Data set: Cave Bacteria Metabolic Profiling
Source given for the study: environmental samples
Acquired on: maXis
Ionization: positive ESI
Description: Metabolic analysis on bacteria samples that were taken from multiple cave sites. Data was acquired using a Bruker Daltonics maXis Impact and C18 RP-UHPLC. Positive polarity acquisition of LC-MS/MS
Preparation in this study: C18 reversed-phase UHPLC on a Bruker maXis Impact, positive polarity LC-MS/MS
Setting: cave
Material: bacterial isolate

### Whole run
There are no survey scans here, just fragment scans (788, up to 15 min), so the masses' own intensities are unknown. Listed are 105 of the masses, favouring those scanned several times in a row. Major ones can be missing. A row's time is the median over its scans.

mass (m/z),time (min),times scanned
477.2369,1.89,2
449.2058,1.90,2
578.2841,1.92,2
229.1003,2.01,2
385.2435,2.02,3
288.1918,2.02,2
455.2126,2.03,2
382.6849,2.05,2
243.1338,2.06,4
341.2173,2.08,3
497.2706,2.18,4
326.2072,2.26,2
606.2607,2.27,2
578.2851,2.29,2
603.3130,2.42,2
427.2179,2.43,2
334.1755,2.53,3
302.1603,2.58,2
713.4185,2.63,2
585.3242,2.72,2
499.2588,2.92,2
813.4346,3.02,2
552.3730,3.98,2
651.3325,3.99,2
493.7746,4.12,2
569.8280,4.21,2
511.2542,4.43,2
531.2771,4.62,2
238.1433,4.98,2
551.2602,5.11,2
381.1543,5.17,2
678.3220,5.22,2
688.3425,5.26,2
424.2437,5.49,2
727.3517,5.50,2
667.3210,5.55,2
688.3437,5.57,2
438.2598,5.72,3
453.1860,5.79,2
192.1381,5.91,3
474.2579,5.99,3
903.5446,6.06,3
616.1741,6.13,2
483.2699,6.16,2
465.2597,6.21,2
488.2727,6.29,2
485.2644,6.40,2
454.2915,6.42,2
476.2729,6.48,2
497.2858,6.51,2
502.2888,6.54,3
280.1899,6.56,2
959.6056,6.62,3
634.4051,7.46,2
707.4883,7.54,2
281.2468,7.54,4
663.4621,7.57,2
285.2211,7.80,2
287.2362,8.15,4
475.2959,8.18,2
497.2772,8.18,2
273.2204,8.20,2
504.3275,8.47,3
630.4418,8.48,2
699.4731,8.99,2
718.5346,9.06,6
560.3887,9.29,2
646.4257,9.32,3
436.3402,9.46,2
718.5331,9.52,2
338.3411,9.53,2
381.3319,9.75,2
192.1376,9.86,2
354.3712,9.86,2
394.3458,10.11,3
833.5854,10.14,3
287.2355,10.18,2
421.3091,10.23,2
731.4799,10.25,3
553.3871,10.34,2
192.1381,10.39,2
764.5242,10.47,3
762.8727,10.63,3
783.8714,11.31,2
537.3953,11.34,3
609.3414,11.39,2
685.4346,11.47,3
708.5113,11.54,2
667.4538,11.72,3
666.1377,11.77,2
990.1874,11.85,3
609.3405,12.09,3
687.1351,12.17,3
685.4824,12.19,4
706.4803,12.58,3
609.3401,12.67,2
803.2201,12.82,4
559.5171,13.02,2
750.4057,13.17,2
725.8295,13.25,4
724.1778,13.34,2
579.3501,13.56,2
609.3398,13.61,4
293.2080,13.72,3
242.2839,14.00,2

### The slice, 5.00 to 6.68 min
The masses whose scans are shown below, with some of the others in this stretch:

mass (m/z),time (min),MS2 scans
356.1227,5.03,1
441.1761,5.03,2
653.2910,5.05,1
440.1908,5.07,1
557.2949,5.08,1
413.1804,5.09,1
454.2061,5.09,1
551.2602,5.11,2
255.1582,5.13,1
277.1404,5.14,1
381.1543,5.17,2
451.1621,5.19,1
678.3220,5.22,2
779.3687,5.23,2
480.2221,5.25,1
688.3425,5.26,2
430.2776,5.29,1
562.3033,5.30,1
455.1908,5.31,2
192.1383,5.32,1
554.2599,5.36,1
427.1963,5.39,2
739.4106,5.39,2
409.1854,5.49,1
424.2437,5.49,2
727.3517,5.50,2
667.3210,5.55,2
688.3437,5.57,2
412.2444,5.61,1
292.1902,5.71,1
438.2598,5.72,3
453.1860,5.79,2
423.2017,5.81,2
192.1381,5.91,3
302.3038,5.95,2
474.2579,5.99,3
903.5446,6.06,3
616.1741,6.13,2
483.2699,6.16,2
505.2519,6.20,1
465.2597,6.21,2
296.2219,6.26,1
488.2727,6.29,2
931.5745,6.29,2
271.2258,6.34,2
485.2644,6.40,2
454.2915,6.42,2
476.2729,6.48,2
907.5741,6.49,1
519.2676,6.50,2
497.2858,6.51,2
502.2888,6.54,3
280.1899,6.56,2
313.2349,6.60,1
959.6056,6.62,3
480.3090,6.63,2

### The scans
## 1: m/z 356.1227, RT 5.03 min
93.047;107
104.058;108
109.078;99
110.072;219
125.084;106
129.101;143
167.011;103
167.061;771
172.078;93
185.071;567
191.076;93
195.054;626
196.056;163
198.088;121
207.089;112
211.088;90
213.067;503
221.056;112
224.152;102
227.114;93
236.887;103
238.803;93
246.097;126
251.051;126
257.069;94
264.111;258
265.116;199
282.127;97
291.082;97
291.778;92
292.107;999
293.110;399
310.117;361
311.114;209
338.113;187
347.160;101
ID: Likely formula C18H17N3O5 ([M+H]+, ion C18H18N3O5+). A better scan would help confirm this. Estimated probability 0.86.
Fragment ions: 110.072 = C5H8N3+; 167.061 = C11H7N2+ loss of C7H11NO5; 185.071 = C11H9N2O+ loss of C7H9NO4; 195.054 = C12H7N2O+ loss of C6H11NO4; 198.088 = C8H12N3O3+ loss of C10H6O2; 211.088 = C13H11N2O+ loss of C5H7NO4; 213.067 = C12H9N2O2+ loss of C6H9NO3; 221.056 = C10H9N2O4+ loss of C8H9NO; 282.127 = C16H16N3O2+ loss of C2H2O3; 292.107 = C17H14N3O2+ loss of CH2O2 + H2O; 310.117 = C17H16N3O3+ loss of CH2O2; 338.113 = C18H16N3O4+ loss of H2O
Chance of each structure for C18H17N3O5 [M+H]+: 17% CC(C)C(NC(=O)c1nc(C(=O)O)cc2c1[nH]c1ccccc12)C(=O)O (in silico); 83% not listed

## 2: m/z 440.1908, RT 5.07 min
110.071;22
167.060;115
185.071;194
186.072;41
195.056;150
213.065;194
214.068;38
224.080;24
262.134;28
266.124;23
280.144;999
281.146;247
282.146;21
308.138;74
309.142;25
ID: Likely formula C22H25N5O5 ([M+H]+, ion C22H26N5O5+). Estimated probability 0.79.
Fragment ions: 167.060 = C11H7N2+; 185.071 = C11H9N2O+; 195.056 = C12H7N2O+
Chance of each structure for C22H25N5O5 [M+H]+: 18% CC(C)CC(NC(=O)c1cc2c(cn1)[nH]c1ccccc12)C(=O)NC(CC(N)=O)C(=O)O (in silico); 82% not listed

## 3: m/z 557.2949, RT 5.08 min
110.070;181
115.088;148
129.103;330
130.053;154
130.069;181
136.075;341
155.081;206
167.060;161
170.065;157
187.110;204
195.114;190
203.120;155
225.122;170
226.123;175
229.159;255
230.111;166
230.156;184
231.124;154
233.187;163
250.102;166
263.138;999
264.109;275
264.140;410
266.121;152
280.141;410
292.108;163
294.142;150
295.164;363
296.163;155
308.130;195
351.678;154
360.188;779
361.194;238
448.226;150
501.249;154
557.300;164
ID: Precursor loses C12H20O10 to 233.187. Low-mass fragments fit 115.088 C5H11N2O+. No confident formula. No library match.

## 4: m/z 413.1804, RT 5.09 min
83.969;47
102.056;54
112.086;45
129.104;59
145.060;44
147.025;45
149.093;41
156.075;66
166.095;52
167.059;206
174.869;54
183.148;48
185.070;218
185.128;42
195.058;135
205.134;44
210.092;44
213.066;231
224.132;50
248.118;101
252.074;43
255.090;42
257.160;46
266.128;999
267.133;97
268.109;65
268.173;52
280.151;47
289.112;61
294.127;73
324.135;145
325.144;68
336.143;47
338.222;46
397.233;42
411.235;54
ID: [M+H]+ of C21H24N4O5; a weak lead is CC(C)C(NC(=O)c1cc2c(cn1)[nH]c1ccccc12)C(=O)NC(C(=O)O)C(C)O or something close to it. Estimated probability 0.69.
Fragment ions: 102.056 = C4H8NO2+; 112.086 = C5H10N3+; 129.104 = C6H13N2O+; 145.060 = C5H9N2O3+; 149.093 = C5H13N2O3+; 156.075 = C6H10N3O2+; 183.148 = C10H19N2O+; 185.070 = C11H9N2O+; 185.128 = C9H17N2O2+; 205.134 = C12H17N2O+; 210.092 = C14H12NO+; 213.066 = C12H9N2O2+; 248.118 = C16H14N3+ loss of C5H11NO5; 266.128 = C16H16N3O+ loss of C5H9NO4; 268.109 = C15H14N3O2+ loss of C6H11NO3; 268.173 = C18H22NO+ loss of C3H3N3O4; 294.127 = C17H16N3O2+ loss of C4H9NO3; 324.135 = C18H18N3O3+ loss of C3H7NO2

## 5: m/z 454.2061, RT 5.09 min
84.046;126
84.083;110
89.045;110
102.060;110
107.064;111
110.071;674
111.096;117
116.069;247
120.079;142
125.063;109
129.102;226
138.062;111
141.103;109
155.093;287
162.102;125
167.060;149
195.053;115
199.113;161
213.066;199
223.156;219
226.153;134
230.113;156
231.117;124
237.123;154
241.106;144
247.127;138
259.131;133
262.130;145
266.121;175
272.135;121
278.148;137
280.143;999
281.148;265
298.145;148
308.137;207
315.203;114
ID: Ion formula probably C23H28N5O5+. This ion alone may not settle the call. Estimated probability 0.61.
Fragment ions: 84.046 = C4H6NO+; 110.071 = C5H8N3+; 120.079 = C8H10N+; 129.102 = C6H13N2O+; 141.103 = C7H13N2O+; 155.093 = C6H11N4O+; 162.102 = C9H12N3+; 167.060 = C11H7N2+; 199.113 = C14H15O+; 213.066 = C12H9N2O2+; 230.113 = C9H16N3O4+; 231.117 = C18H15+; 237.123 = C12H17N2O3+; 247.127 = C10H19N2O5+; 262.130 = C12H16N5O2+ loss of C11H12O3; 266.121 = C17H16NO2+ loss of C6H12N4O3; 272.135 = C10H18N5O4+ loss of C13H10O; 298.145 = C18H20NO3+ loss of C5H8N4O2

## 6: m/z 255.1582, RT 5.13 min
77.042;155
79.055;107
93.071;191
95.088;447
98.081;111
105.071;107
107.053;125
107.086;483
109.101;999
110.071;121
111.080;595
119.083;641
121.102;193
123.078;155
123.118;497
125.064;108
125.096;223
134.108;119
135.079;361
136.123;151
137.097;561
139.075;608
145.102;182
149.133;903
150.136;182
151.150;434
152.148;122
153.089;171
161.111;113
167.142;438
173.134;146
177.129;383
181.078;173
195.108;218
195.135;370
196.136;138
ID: Ion formula probably C14H23O4+. A better scan would help confirm this. Estimated probability 0.81.
Fragment ions: 79.055 = C6H7+ loss of C8H16O4; 93.071 = C7H9+ loss of C7H14O4; 105.071 = C8H9+ loss of C6H14O4; 107.086 = C8H11+ loss of C6H12O4; 109.101 = C8H13+ loss of C6H10O4; 111.080 = C7H11O+ loss of C7H12O3; 121.102 = C9H13+ loss of C5H10O4; 123.118 = C9H15+ loss of C5H8O4; 125.096 = C8H13O+ loss of C6H10O3; 135.079 = C9H11O+ loss of C5H12O3; 137.097 = C9H13O+ loss of C5H10O3; 139.075 = C8H11O2+ loss of C6H12O2; 145.102 = C11H13+; 149.133 = C11H17+ loss of C3H6O4; 151.150 = C11H19+ loss of C3H4O4; 167.142 = C11H19O+ loss of C3H4O3; 173.134 = C13H17+; 177.129 = C12H17O+ loss of C2H6O3

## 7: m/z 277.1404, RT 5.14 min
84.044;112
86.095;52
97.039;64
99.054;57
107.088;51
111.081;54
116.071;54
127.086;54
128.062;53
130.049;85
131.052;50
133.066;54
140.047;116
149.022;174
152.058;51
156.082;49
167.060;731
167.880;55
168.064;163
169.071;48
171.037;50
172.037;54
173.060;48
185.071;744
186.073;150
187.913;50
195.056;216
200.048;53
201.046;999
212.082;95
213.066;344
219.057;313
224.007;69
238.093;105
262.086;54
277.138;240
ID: Ion formula probably C14H22NaO4+. This ion alone may not settle the call. Much of the strong signal is not assigned to this ion.

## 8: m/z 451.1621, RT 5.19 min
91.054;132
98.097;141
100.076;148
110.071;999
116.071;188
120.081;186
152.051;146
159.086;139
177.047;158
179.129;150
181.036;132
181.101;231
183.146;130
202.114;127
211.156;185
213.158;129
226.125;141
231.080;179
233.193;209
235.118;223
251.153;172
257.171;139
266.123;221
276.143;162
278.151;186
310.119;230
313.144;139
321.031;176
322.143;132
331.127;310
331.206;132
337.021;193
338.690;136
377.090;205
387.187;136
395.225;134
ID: Low-mass fragments fit 116.071 C5H10NO2+, 98.097 C6H12N+. No confident formula. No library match.

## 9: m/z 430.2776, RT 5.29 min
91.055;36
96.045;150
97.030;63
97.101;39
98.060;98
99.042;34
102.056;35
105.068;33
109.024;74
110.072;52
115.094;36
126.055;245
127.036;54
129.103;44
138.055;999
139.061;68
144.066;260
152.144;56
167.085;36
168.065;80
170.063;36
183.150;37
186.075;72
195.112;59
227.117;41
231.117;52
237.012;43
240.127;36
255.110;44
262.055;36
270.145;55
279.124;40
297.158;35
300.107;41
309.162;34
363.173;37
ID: Ion formula C22H40NO7+; adduct and structure open. Estimated probability 0.97. Likely class: Organooxygen compounds. A better scan would help confirm this.
Fragment ions: 96.045 = C5H6NO+; 97.030 = C5H5O2+; 98.060 = C5H8NO+; 126.055 = C6H8NO2+; 138.055 = C7H8NO2+; 144.066 = C6H10NO3+; 152.144 = C10H18N+; 168.065 = C8H10NO3+; 186.075 = C8H12NO4+; 231.117 = C18H15+

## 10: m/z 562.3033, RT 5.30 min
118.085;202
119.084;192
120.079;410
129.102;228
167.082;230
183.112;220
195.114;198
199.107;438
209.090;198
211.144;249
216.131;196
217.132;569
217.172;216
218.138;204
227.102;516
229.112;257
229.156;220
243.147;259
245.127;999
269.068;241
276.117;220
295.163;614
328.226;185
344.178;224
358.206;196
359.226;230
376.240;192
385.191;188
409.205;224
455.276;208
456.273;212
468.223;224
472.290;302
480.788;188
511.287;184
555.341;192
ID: Precursor loses C8H13NO5 to 359.226. Low-mass fragments fit 118.085 C5H12NO2+. No confident formula. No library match.

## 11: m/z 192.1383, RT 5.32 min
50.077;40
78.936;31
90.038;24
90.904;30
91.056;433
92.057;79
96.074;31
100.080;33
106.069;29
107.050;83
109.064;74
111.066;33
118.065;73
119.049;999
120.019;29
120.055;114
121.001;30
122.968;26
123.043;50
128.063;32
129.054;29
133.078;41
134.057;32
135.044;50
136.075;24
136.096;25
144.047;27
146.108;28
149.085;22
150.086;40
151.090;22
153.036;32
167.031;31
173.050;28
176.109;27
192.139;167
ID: Ion formula C12H18NO+; adduct and structure open. A better scan would help confirm this. Estimated probability 0.98.
Fragment ions: 91.056 = C7H7+ loss of C5H11NO; 107.050 = C7H7O+ loss of C5H11N; 109.064 = C7H9O+ loss of C5H9N; 118.065 = C8H8N+ loss of C4H10O; 119.049 = C8H7O+ loss of C4H11N; 192.139 = C12H18NO+ (precursor)

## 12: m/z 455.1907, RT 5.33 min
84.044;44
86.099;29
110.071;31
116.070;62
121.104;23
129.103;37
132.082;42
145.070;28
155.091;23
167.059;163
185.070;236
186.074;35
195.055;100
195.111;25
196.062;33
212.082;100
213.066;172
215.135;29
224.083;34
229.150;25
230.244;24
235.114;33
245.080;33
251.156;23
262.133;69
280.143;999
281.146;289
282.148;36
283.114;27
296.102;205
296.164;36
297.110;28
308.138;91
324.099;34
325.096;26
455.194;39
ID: Ion formula probably C23H27N4O6+. Estimated probability 0.53.
Fragment ions: 84.044 = C4H6NO+; 116.070 = C5H10NO2+; 132.082 = C9H10N+; 167.059 = C11H7N2+; 185.070 = C11H9N2O+; 195.055 = C12H7N2O+; 212.082 = C12H10N3O+; 213.066 = C12H9N2O2+; 262.133 = C17H16N3+ loss of C6H11NO6; 280.143 = C17H18N3O+ loss of C6H9NO5; 296.102 = C16H14N3O3+ loss of C7H13NO3; 308.138 = C18H18N3O2+ loss of C5H9NO4; 455.194 = C23H27N4O6+ (precursor)

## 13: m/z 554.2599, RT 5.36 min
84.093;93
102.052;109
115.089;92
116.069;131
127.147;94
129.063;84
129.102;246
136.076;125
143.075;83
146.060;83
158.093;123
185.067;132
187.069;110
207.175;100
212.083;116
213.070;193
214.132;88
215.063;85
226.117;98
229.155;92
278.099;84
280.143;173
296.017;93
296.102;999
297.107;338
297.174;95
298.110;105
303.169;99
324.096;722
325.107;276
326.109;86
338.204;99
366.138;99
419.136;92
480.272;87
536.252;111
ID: Precursor loses H2O to 536.252. Low-mass fragments fit 127.147 C9H19+, 116.069 C5H10NO2+. No confident formula. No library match.

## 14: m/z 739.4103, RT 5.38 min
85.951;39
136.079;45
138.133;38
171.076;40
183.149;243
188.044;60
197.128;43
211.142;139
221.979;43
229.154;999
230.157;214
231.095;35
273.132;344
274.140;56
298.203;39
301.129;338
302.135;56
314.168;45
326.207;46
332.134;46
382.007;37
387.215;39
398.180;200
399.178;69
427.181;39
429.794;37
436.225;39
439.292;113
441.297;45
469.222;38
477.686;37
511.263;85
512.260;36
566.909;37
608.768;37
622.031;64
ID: Ion formula probably C37H55N8O8+. Estimated probability 0.66.
Fragment ions: 183.149 = C10H19N2O+

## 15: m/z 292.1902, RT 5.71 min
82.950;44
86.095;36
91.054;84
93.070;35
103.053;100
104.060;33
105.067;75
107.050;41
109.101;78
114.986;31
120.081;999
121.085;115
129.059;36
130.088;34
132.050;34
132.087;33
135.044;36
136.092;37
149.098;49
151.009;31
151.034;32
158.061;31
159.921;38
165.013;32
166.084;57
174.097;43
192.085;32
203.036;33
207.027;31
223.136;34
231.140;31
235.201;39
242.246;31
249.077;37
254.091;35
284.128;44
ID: Likely formula C17H25NO3 ([M+H]+, ion C17H26NO3+). Estimated probability 0.96.
Fragment ions: 91.054 = C7H7+; 103.053 = C8H7+ loss of C9H19NO3; 107.050 = C7H7O+ loss of C10H19NO2; 109.101 = C8H13+ loss of C9H13NO3; 120.081 = C8H10N+ loss of C9H16O3; 149.098 = C10H13O+ loss of C7H13NO2
Chance of each structure for C17H25NO3 [M+H]+: 22% Phe-C8:0, CCCCCCCC(=O)NC(Cc1ccccc1)C(=O)O; 78% not listed

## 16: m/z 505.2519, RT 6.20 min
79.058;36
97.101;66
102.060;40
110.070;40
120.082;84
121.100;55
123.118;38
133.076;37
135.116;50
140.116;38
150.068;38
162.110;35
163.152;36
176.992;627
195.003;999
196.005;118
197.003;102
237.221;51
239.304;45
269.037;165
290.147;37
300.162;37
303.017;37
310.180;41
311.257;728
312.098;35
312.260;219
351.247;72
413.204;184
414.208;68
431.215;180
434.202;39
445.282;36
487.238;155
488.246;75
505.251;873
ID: Lipid LPG 16:1 (C22H43O9P, [M+Na]+); chains and positions are not fixed. Estimated probability 0.93.
Fragment ions: 97.101 = C7H13+; 176.992 = C3H7NaO5P+; 195.003 = C3H9NaO6P+; 413.204 = C19H35NaO6P+ loss of C3H8O3; 487.238 = C22H41NaO8P+ loss of H2O; 505.251 = C22H43NaO9P+ (precursor)

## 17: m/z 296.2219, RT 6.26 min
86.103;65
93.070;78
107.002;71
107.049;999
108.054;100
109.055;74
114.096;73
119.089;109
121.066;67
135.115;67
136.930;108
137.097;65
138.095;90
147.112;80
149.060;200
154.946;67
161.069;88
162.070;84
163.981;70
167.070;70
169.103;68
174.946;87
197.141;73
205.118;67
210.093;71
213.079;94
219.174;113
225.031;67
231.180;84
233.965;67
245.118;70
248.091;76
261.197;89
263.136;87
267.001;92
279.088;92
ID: Ion formula C17H30NO3+; adduct and structure open. Estimated probability 0.90.
Fragment ions: 93.070 = C7H9+; 107.049 = C7H7O+ loss of C10H23NO2; 121.066 = C8H9O+ loss of C9H21NO2; 137.097 = C9H13O+ loss of C8H17NO2; 149.060 = C9H9O2+; 167.070 = C9H11O3+ loss of C8H19N; 219.174 = C15H23O+ loss of C2H7NO2

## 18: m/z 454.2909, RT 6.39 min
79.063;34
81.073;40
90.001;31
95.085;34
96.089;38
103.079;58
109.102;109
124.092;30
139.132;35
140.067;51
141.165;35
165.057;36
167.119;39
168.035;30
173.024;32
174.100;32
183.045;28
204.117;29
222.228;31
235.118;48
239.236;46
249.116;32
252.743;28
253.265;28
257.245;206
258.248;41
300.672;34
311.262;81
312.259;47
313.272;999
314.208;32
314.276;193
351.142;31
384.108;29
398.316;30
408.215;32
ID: lysophosphatidylethanolamine; LPE 16:0; C21H44NO7P; [M+H]+.
Fragment ions: 109.102 = C8H13+; 239.236 = C16H31O+; 257.245 = C16H33O2+ loss of C5H12NO5P; 311.262 = C19H35O3+; 313.272 = C19H37O3+ loss of C2H8NO4P

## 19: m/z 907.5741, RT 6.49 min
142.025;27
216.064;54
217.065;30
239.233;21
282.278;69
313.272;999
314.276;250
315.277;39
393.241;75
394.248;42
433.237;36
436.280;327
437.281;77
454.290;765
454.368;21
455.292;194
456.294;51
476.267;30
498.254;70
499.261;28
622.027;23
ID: Comes out with scan 18, and together they fit one molecule, C21H44NO7P, as [M+H]+ there and [2M+H]+ here. The ion is then C42H89N2O14P2+.
Fragment ions: 282.278 = C18H36NO+; 313.272 = C19H37O3+

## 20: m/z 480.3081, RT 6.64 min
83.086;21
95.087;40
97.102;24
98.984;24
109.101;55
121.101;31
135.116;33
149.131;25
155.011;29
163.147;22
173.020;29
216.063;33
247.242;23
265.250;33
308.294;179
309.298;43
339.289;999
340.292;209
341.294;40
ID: Lipid: LPE 18:1 (C23H46NO7P, [M+H]+).
Fragment ions: 95.087 = C7H11+; 109.101 = C8H13+; 308.294 = C20H38NO+ loss of C3H9O6P; 339.289 = C21H39O3+ loss of C2H8NO4P

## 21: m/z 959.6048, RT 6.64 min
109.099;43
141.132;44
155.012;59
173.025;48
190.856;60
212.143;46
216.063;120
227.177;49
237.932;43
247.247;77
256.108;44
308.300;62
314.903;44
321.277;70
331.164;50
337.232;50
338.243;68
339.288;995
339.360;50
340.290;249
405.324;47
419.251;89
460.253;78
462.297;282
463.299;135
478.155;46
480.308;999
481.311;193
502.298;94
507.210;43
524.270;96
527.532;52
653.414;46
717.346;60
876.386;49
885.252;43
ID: Comes out with scan 20, and together they fit one molecule, C23H46NO7P, as [M+H]+ there and [2M+H]+ here. So this ion is probably C46H93N2O14P2+.
Fragment ions: 216.063 = C5H15NO6P+; 237.932 = C4H2NO7P2+; 338.243 = C16H37NO4P+; 339.288 = C21H39O3+; 339.360 = C23H47O+

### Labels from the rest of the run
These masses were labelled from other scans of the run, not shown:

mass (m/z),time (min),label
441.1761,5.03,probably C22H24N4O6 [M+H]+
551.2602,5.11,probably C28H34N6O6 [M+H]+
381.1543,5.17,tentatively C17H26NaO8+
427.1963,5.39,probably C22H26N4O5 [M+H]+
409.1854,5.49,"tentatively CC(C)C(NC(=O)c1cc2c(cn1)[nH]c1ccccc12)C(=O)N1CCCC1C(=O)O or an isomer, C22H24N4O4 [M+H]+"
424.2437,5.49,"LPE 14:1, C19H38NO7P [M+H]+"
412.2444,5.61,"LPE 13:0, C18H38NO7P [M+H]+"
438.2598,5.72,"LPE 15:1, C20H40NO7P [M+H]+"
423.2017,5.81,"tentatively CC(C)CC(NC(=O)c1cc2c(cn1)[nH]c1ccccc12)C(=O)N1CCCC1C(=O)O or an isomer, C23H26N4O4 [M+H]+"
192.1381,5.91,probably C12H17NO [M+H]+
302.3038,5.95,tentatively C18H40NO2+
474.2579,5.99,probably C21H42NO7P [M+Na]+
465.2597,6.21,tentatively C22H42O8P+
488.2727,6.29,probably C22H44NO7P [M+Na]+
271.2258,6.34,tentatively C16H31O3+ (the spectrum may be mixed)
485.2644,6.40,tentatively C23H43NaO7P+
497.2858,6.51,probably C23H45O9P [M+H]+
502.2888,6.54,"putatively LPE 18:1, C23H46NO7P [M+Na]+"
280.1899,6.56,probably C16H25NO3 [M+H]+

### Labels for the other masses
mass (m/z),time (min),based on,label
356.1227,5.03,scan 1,probably C18H17N3O5 [M+H]+
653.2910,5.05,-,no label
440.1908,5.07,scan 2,probably C22H25N5O5 [M+H]+
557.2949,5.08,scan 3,no label
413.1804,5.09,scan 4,"tentatively CC(C)C(NC(=O)c1cc2c(cn1)[nH]c1ccccc12)C(=O)NC(C(=O)O)C(C)O or an isomer, C21H24N4O5 [M+H]+"
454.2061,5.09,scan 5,tentatively C23H28N5O5+
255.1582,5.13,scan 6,tentatively C14H23O4+
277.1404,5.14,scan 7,tentatively C14H22NaO4+ (the spectrum may be mixed)
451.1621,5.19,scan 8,no label
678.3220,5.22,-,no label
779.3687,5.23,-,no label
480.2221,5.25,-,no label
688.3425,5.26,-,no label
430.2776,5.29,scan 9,probably C22H40NO7+
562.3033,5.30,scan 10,no label
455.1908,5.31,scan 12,tentatively C23H27N4O6+
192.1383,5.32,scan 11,probably C12H18NO+
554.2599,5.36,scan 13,no label
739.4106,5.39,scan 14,tentatively C37H55N8O8+
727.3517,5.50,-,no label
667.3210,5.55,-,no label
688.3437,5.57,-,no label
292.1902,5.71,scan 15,probably C17H25NO3 [M+H]+
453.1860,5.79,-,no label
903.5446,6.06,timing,probably [2M+H]+ of the molecule that gives 474.2579 (C21H42NO7P)
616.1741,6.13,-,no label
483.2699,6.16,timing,probably [M+H]+ of the molecule that gives 505.2519 (LPG 16:1)
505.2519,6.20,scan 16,"LPG 16:1, C22H43O9P [M+Na]+"
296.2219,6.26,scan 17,C17H30NO3+
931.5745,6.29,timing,probably [2M+H]+ of the molecule that gives 488.2727 (C22H44NO7P)
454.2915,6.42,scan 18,"LPE 16:0, C21H44NO7P [M+H]+"
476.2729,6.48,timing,probably [M+Na]+ of the molecule that gives 454.2915 (LPE 16:0)
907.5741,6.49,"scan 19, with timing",probably [2M+H]+ of the molecule that gives 454.2915 (LPE 16:0)
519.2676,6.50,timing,probably [M+Na]+ of the molecule that gives 497.2858 (C23H45O9P)
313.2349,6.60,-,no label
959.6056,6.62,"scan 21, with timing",probably [2M+H]+ of the molecule that gives 480.3090 (LPE 18:1)
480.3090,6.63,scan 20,"LPE 18:1, C23H46NO7P [M+H]+"

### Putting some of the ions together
- At 5.99 min, 2 masses probably come from one molecule, C21H42NO7P: 474.2579 [M+Na]+ and 903.5446 [2M+H]+.
- At 6.20 min, 2 masses probably come from one molecule, LPG 16:1 (C22H43O9P): 505.2519 [M+Na]+ and 483.2699 [M+H]+.
- At 6.29 min, 2 masses probably come from one molecule, C22H44NO7P: 488.2727 [M+Na]+ and 931.5745 [2M+H]+.
- At 6.42 min, 3 masses probably come from one molecule, LPE 16:0 (C21H44NO7P): 454.2915 [M+H]+, 476.2729 [M+Na]+ and 907.5741 [2M+H]+.
- At 6.51 min, 2 masses probably come from one molecule, C23H45O9P: 497.2858 [M+H]+ and 519.2676 [M+Na]+.
- At 6.63 min, 2 masses probably come from one molecule, LPE 18:1 (C23H46NO7P): 480.3090 [M+H]+ and 959.6056 [2M+H]+.